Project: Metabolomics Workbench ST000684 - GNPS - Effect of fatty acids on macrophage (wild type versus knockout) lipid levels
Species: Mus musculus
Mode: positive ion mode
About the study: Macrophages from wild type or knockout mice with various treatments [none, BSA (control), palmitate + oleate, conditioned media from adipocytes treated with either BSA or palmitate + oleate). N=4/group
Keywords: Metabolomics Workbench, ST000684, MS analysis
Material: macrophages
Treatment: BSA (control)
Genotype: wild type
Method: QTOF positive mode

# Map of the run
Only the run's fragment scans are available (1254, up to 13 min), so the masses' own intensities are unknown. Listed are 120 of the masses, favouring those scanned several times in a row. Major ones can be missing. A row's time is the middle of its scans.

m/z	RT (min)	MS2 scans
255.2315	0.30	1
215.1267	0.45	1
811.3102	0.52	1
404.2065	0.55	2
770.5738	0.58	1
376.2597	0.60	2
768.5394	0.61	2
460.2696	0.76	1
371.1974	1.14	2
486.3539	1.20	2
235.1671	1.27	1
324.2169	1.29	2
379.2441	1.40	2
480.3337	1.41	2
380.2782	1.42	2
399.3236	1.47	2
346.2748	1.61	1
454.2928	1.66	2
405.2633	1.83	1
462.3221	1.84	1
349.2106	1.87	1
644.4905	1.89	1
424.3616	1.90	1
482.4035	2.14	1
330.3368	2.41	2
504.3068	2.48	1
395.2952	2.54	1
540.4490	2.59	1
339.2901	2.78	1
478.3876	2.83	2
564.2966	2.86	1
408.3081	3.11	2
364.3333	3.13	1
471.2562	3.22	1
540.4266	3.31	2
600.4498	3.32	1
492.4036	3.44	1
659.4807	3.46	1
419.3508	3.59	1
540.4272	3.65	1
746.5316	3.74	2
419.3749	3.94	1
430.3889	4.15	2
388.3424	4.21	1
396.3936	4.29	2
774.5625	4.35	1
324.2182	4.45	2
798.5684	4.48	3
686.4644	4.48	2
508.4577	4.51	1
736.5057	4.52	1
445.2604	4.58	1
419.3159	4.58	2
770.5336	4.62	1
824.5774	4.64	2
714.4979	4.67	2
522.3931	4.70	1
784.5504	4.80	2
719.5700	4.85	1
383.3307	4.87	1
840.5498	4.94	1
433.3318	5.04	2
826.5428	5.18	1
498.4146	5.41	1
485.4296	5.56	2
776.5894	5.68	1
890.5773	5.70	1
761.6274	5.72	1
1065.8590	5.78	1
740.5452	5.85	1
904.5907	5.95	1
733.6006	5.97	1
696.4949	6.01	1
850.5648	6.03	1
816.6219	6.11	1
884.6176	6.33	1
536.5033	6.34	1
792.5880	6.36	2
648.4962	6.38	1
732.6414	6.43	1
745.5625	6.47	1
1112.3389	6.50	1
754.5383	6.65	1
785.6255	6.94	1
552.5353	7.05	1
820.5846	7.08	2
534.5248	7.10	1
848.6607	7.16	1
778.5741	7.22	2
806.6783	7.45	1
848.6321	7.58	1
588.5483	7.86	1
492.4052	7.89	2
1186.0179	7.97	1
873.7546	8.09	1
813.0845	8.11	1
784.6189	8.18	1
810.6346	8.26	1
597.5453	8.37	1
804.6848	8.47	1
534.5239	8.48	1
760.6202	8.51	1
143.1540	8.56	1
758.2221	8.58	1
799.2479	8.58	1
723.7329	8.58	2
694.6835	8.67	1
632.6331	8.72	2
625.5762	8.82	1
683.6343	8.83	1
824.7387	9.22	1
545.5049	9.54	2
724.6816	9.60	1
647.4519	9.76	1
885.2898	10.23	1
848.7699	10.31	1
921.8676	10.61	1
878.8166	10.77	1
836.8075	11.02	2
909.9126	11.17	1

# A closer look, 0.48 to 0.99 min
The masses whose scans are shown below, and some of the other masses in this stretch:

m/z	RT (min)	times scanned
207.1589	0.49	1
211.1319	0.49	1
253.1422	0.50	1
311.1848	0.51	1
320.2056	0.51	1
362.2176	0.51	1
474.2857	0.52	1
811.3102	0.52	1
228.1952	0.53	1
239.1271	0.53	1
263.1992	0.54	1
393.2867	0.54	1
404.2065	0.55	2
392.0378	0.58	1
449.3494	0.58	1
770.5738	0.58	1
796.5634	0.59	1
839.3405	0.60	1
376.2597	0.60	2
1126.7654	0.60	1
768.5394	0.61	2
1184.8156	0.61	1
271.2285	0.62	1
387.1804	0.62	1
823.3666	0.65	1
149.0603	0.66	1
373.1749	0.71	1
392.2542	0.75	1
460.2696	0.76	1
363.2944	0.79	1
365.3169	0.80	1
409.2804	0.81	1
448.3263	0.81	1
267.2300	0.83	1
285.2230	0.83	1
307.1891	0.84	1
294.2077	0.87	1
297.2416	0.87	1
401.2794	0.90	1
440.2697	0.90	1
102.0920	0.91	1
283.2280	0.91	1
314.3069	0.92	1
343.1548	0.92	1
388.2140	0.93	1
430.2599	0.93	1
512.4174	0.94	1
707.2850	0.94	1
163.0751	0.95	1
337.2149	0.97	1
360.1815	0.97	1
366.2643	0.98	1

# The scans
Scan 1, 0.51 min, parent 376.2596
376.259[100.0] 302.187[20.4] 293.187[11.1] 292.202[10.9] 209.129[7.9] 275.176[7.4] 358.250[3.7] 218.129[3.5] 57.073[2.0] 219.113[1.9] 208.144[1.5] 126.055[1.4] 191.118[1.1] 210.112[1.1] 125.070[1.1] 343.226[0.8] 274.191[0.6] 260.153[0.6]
Composition C21H34N3O3+; not identified further. Class: Benzene and substituted derivatives.
Peak formulas, by exact mass:
  125.070 C6H9N2O+
  126.055 C6H8NO2+
  191.118 C11H15N2O+
  208.144 C11H18N3O+
  209.129 C11H17N2O2+
  210.112 C11H16NO3+
  218.129 C12H16N3O+
  219.113 C12H15N2O2+
  275.176 C16H23N2O2+
  292.202 C16H26N3O2+
  293.187 C16H25N2O3+
  302.187 C17H24N3O2+
  358.250 C21H32N3O2+
  376.259 C21H34N3O3+ (precursor)

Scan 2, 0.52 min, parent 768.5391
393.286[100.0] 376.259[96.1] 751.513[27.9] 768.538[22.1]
Tentatively CC(C)(C)C(=O)Nc1cc(NC(=O)C(C)(C)C)cc(NC(=O)C(C)(C)C)c1 (C21H33N3O3, [2M+NH4]+). Class: Benzene and substituted derivatives. Another ion of the same compound would help confirm this.
Peak formulas, by exact mass:
  376.259 C21H34N3O3+
  393.286 C21H37N4O3+
  751.513 C42H67N6O6+
  768.538 C42H70N7O6+ (precursor)

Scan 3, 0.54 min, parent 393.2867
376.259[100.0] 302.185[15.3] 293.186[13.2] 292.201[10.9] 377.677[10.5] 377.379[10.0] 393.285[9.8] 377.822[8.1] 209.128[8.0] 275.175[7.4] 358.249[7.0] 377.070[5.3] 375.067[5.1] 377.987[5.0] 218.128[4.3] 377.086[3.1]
Appears at about the same time as scan 2, and the two masses fit one molecule, C21H33N3O3, as [2M+NH4]+ there and [M+NH4]+ here. Tentatively CC(C)(C)C(=O)Nc1cc(NC(=O)C(C)(C)C)cc(NC(=O)C(C)(C)C)c1 (C21H33N3O3, [M+NH4]+). Class: Benzene and substituted derivatives.
Ranked candidates for C21H33N3O3 [M+NH4]+:
  CC(C)(C)C(=O)Nc1cc(NC(=O)C(C)(C)C)cc(NC(=O)C(C)(C)C)c1, p=0.62
  N-[3,5-bis(2-methylbutanoylamino)phenyl]-2-methylbutanamide, CCC(C)C(=O)Nc1cc(NC(=O)C(C)CC)cc(NC(=O)C(C)CC)c1, p=0.05
  none of these, p=0.33
Peak formulas, by exact mass:
  209.128 C11H17N2O2+
  218.128 C12H16N3O+
  275.175 C16H23N2O2+
  292.201 C16H26N3O2+
  293.186 C16H25N2O3+
  302.185 C19H26O3+•
  358.249 C21H32N3O2+
  376.259 C21H34N3O3+
  393.285 C21H37N4O3+ (precursor)

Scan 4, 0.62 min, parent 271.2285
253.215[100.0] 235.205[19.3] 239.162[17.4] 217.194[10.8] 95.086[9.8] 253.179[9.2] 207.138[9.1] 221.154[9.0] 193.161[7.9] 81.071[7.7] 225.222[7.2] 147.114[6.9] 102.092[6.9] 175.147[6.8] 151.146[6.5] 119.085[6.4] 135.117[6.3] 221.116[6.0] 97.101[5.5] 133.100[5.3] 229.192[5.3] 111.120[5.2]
Likely formula C16H30O3 ([M+H]+, ion C16H31O3+).
Ranked candidates for C16H30O3 [M+H]+:
  8-Oxohexadecanoic acid, CCCCCCCCC(=O)CCCCCCC(=O)O, p=0.08
  4-keto palmitic acid, CCCCCCCCCCCCC(=O)CCC(=O)O, p=0.05
  9-Oxohexadecanoic acid, CCCCCCCC(=O)CCCCCCCC(=O)O, p=0.03
  none of these, p=0.84
Peak formulas, by exact mass:
  95.086 C7H11+
  97.101 C7H13+
  119.085 C9H11+
  133.100 C10H13+
  135.117 C10H15+
  175.147 C13H19+
  217.194 C16H25+
  225.222 C15H29O+
  235.205 C16H27O+
  253.215 C16H29O2+

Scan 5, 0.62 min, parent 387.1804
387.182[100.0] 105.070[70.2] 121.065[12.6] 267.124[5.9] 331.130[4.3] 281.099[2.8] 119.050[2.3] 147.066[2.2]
Likely formula C22H26O6 ([M+H]+, ion C22H27O6+).
Ranked candidates for C22H26O6 [M+H]+:
  Cc1ccc(C2OC3COC(c4ccc(C)cc4)OC3C(C(O)CO)O2)cc1, p=0.51
  Cc1ccc(C2OCC(C(O)C(O)C3COC(c4ccc(C)cc4)O3)O2)cc1, p=0.05
  none of these, p=0.44
Peak formulas, by exact mass:
  105.070 C8H9+
  121.065 C8H9O+
  267.124 C14H19O5+
  387.182 C22H27O6+ (precursor)

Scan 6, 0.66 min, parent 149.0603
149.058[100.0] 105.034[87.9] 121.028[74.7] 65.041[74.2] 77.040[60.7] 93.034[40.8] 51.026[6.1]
Composition C9H9O2+; not identified further.
Ranked candidates:
  2-Hydroxyethyl benzoate, O=C(OCCO)c1ccccc1 as [M+H-H2O]+, p=0.39
  2-phenyl-1,3-dioxolan-2-ol, OC1(c2ccccc2)OCCO1 as [M+H-H2O]+, p=0.06
  Vinyl benzoate, C=COC(=O)c1ccccc1 as [M+H]+, p=0.06
  Cinnamic acid, O=C(O)C=Cc1ccccc1 as [M+H]+, p=0.04
  none of these, p=0.45
Peak formulas, by exact mass:
  93.034 C6H5O+
  105.034 C7H5O+
  121.028 C7H5O2+
  149.058 C9H9O2+ (precursor)

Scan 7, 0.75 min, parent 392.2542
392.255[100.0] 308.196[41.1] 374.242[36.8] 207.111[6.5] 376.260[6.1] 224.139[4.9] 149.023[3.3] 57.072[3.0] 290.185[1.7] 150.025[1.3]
Composition C21H34N3O4+; not identified further. Class: Benzene and substituted derivatives.
Peak formulas, by exact mass:
  149.023 C8H5O3+
  207.111 C11H15N2O2+
  224.139 C11H18N3O2+
  290.185 C16H24N3O2+
  308.196 C16H26N3O3+
  374.242 C21H32N3O3+
  392.255 C21H34N3O4+ (precursor)

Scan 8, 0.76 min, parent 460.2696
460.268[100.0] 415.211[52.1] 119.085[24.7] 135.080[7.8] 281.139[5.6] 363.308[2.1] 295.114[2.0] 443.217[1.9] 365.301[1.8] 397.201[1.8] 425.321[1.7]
Best ion formula, uncertain: C26H38NO6+.
Peak formulas, by exact mass:
  119.085 C9H11+
  135.080 C9H11O+
  281.139 C15H21O5+
  415.211 C24H31O6+
  460.268 C26H38NO6+ (precursor)

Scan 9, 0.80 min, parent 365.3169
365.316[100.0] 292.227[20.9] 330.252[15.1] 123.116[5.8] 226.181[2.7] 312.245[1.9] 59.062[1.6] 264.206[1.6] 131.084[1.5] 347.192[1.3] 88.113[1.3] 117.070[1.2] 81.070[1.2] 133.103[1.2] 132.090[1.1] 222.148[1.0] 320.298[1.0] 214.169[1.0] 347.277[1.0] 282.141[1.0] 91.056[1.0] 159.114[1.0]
Likely formula C22H40N2O2 ([M+H]+, ion C22H41N2O2+). A better scan would help confirm this.
Peak formulas, by exact mass:
  81.070 C6H9+
  117.070 C9H9+
  123.116 C9H15+
  222.148 C13H20NO2+
  226.181 C13H24NO2+
  292.227 C18H30NO2+
  365.316 C22H41N2O2+ (precursor)

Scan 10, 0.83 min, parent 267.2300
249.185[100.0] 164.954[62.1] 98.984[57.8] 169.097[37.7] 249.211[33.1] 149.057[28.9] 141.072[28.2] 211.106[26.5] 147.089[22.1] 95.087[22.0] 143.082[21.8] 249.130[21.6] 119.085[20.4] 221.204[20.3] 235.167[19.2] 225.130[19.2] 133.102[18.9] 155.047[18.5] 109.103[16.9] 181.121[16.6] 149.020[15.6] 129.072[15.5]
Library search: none. No confident formula.

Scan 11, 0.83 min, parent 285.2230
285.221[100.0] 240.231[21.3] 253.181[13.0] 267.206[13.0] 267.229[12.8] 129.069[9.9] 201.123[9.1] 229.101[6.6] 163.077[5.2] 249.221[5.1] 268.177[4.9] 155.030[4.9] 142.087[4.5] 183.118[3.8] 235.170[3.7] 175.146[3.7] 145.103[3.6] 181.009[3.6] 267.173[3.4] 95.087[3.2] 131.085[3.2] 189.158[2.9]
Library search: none. No confident formula.

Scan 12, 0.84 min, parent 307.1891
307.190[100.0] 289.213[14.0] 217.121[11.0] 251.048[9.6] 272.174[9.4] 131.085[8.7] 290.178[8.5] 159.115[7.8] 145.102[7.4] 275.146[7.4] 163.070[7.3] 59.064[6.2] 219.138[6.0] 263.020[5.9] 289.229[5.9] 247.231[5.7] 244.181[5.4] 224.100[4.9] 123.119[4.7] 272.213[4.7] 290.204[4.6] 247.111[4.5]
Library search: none. No confident formula. By mass alone: 145.102 C11H13+, 131.085 C10H11+.

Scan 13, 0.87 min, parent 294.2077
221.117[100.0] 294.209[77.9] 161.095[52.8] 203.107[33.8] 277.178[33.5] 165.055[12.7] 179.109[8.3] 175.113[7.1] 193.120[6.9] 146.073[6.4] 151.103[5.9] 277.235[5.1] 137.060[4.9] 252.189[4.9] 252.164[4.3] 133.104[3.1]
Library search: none. Ranked ion formulas (unconfirmed): C17H28NO3+, score 0.85. Under C17H28NO3+: fragments: 277.178 C17H25O3+, 221.117 C13H17O3+, 165.055 C9H9O3+, 161.095 C11H13O+, 137.060 C8H9O2+.

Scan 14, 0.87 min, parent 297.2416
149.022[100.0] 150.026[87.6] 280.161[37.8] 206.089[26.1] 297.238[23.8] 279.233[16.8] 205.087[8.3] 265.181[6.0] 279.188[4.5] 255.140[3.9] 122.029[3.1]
Best ion formula, uncertain: C18H33O3+. Another ion of the same compound would help confirm this. Some main peaks are unassigned, so the spectrum may be mixed.

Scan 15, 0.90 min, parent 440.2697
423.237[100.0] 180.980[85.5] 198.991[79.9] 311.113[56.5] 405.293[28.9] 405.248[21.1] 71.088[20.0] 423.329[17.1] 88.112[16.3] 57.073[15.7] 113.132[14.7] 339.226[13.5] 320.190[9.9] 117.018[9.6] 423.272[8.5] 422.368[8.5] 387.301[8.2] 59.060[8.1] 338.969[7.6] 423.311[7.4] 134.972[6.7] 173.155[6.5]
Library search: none. No confident formula. By mass alone: 113.132 C8H17+, 88.112 C5H14N+, 59.060 C2H7N2+.

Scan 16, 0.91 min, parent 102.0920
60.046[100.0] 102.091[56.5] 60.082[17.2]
Best ion formula, uncertain: C5H12NO+.

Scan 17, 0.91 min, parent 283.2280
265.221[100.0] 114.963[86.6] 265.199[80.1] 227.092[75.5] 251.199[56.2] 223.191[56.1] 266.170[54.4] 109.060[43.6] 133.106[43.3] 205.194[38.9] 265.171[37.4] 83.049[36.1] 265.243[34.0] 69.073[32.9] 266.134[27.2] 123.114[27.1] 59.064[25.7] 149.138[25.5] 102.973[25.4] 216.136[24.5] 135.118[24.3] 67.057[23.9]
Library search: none. No confident formula.

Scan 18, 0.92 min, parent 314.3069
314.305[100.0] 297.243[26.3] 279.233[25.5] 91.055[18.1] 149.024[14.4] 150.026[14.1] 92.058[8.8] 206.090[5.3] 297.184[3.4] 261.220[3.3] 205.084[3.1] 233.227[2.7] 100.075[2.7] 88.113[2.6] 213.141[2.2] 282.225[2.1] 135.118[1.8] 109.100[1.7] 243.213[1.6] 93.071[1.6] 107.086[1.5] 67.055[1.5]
Best ion formula, uncertain: C19H40NO2+. A better scan would help confirm this.

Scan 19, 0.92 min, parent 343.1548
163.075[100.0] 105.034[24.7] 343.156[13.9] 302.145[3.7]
Tentatively Di(propylene glycol) dibenzoate, CC(COCC(C)OC(=O)c1ccccc1)OC(=O)c1ccccc1 (C20H22O5, [M+H]+). Class: Benzene and substituted derivatives.
Ranked candidates for C20H22O5 [M+H]+:
  Di(propylene glycol) dibenzoate, CC(COCC(C)OC(=O)c1ccccc1)OC(=O)c1ccccc1, p=0.69
  2-(2-benzoyloxypropoxy)propyl benzoate, CC(COC(=O)c1ccccc1)OCC(C)OC(=O)c1ccccc1, p=0.09
  3-(3-benzoyloxypropoxy)propyl benzoate, O=C(OCCCOCCCOC(=O)c1ccccc1)c1ccccc1, p=0.08
  2-(1-benzoyloxypropan-2-yloxy)propyl benzoate, CC(COC(=O)c1ccccc1)OC(C)COC(=O)c1ccccc1, p=0.08
  none of these, p=0.06
Peak formulas, by exact mass:
  105.034 C7H5O+
  163.075 C10H11O2+
  343.156 C20H23O5+ (precursor)

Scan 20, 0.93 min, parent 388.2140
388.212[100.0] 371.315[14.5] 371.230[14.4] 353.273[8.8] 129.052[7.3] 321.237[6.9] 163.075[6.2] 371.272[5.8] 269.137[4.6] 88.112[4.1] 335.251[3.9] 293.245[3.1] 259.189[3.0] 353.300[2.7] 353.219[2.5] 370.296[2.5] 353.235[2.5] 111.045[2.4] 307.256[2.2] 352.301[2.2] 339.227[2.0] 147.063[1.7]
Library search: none. No confident formula. By mass alone: 88.112 C5H14N+.

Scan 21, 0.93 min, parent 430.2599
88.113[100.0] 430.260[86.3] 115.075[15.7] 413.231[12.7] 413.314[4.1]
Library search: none. Ranked ion formulas (unconfirmed): C25H36NO5+, score 0.66. Under C25H36NO5+: fragments: 413.231 C25H33O5+, 115.075 C6H11O2+. Mass differences fit NH3 to 413.231.

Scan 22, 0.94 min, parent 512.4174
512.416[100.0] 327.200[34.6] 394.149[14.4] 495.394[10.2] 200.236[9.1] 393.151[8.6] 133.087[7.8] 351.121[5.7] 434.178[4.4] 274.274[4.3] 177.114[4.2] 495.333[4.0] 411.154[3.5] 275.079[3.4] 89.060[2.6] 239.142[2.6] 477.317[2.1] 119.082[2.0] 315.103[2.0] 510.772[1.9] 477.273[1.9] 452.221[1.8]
Composition C26H58NO8+; not identified further. Class: Organooxygen compounds.
Peak formulas, by exact mass:
  89.060 C4H9O2+
  133.087 C6H13O3+
  177.114 C11H15NO+•
  200.236 C13H30N+
  274.274 C16H36NO2+
  327.200 C14H31O8+
  512.416 C26H58NO8+ (precursor)

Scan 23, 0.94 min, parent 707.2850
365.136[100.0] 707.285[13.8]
Comes out with scan 19, and the two masses fit one molecule, C20H22O5, as [M+H]+ there and [2M+Na]+ here. Tentatively Di(propylene glycol) dibenzoate, CC(COCC(C)OC(=O)c1ccccc1)OC(=O)c1ccccc1 (C20H22O5, [2M+Na]+). Another ion of the same compound would help confirm this.

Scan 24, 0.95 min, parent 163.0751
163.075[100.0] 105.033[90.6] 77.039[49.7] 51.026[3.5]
Composition C10H11O2+; not identified further.
Ranked candidates:
  Allyl benzoate, C=CCOC(=O)c1ccccc1 as [M+H]+, p=0.32
  Benzoylacetone, CC(=O)CC(=O)c1ccccc1 as [M+H]+, p=0.07
  cyclopropyl benzoate, O=C(OC1CC1)c1ccccc1 as [M+H]+, p=0.04
  3-hydroxypropyl benzoate, O=C(OCCCO)c1ccccc1 as [M+H-H2O]+, p=0.03
  2-hydroxypropyl benzoate, CC(O)COC(=O)c1ccccc1 as [M+H-H2O]+, p=0.03
  none of these, p=0.51
Peak formulas, by exact mass:
  77.039 C6H5+
  105.033 C7H5O+
  163.075 C10H11O2+ (precursor)

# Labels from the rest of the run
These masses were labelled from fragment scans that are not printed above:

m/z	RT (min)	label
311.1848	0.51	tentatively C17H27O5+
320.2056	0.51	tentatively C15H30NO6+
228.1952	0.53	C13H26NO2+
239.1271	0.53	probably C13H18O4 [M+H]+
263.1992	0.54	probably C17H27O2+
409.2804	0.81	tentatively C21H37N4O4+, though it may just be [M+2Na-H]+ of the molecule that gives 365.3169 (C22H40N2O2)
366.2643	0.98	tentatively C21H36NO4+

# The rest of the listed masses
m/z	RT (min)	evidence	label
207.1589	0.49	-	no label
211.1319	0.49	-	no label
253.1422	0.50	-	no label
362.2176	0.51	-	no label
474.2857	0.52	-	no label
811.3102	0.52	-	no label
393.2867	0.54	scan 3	tentatively CC(C)(C)C(=O)Nc1cc(NC(=O)C(C)(C)C)cc(NC(=O)C(C)(C)C)c1, C21H33N3O3 [M+NH4]+, usually a lab contaminant
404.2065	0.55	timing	probably [M+NH4]+ of the molecule that gives 387.1804 (C22H26O6)
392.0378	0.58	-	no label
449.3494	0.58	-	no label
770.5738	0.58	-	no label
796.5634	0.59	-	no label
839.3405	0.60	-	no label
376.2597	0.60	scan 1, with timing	probably [M+H]+ of the molecule that gives 393.2867 (C21H33N3O3), usually a lab contaminant
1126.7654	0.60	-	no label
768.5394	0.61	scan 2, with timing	probably [2M+NH4]+ of the molecule that gives 393.2867 (C21H33N3O3), usually a lab contaminant
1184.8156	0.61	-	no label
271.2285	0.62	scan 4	probably C16H30O3 [M+H]+
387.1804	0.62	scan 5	probably C22H26O6 [M+H]+
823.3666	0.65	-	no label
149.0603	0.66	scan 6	C9H9O2+
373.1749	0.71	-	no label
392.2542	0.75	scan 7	C21H34N3O4+
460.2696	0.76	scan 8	tentatively C26H38NO6+
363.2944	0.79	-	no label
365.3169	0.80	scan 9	probably C22H40N2O2 [M+H]+
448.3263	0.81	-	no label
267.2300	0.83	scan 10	no label
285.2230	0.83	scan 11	no label
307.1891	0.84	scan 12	no label
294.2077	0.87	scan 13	no label
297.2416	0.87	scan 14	tentatively C18H33O3+ (the spectrum may be mixed)
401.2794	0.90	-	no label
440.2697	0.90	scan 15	no label
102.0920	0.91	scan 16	tentatively C5H12NO+
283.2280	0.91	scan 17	no label
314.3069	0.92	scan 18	tentatively C19H40NO2+
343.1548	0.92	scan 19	tentatively Di(propylene glycol) dibenzoate, C20H22O5 [M+H]+, usually a lab contaminant
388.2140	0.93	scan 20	no label
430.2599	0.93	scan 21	no label
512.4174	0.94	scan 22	C26H58NO8+
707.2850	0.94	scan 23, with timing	probably [2M+Na]+ of the molecule that gives 343.1548 (tentatively Di(propylene glycol) dibenzoate), usually a lab contaminant
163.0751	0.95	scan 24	C10H11O2+
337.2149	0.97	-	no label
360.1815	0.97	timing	probably [M+NH4]+ of the molecule that gives 343.1548 (tentatively Di(propylene glycol) dibenzoate), usually a lab contaminant

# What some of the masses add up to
- At 0.54 min, 3 masses probably come from one molecule, tentatively CC(C)(C)C(=O)Nc1cc(NC(=O)C(C)(C)C)cc(NC(=O)C(C)(C)C)c1 (C21H33N3O3), usually a lab contaminant: 393.2867 [M+NH4]+, 376.2597 [M+H]+ and 768.5394 [2M+NH4]+.
- At 0.62 min, 2 masses probably come from one molecule, C22H26O6: 387.1804 [M+H]+ and 404.2065 [M+NH4]+.
- At 0.92 min, 3 masses probably come from one molecule, tentatively Di(propylene glycol) dibenzoate (C20H22O5), usually a lab contaminant: 343.1548 [M+H]+, 360.1815 [M+NH4]+ and 707.2850 [2M+Na]+.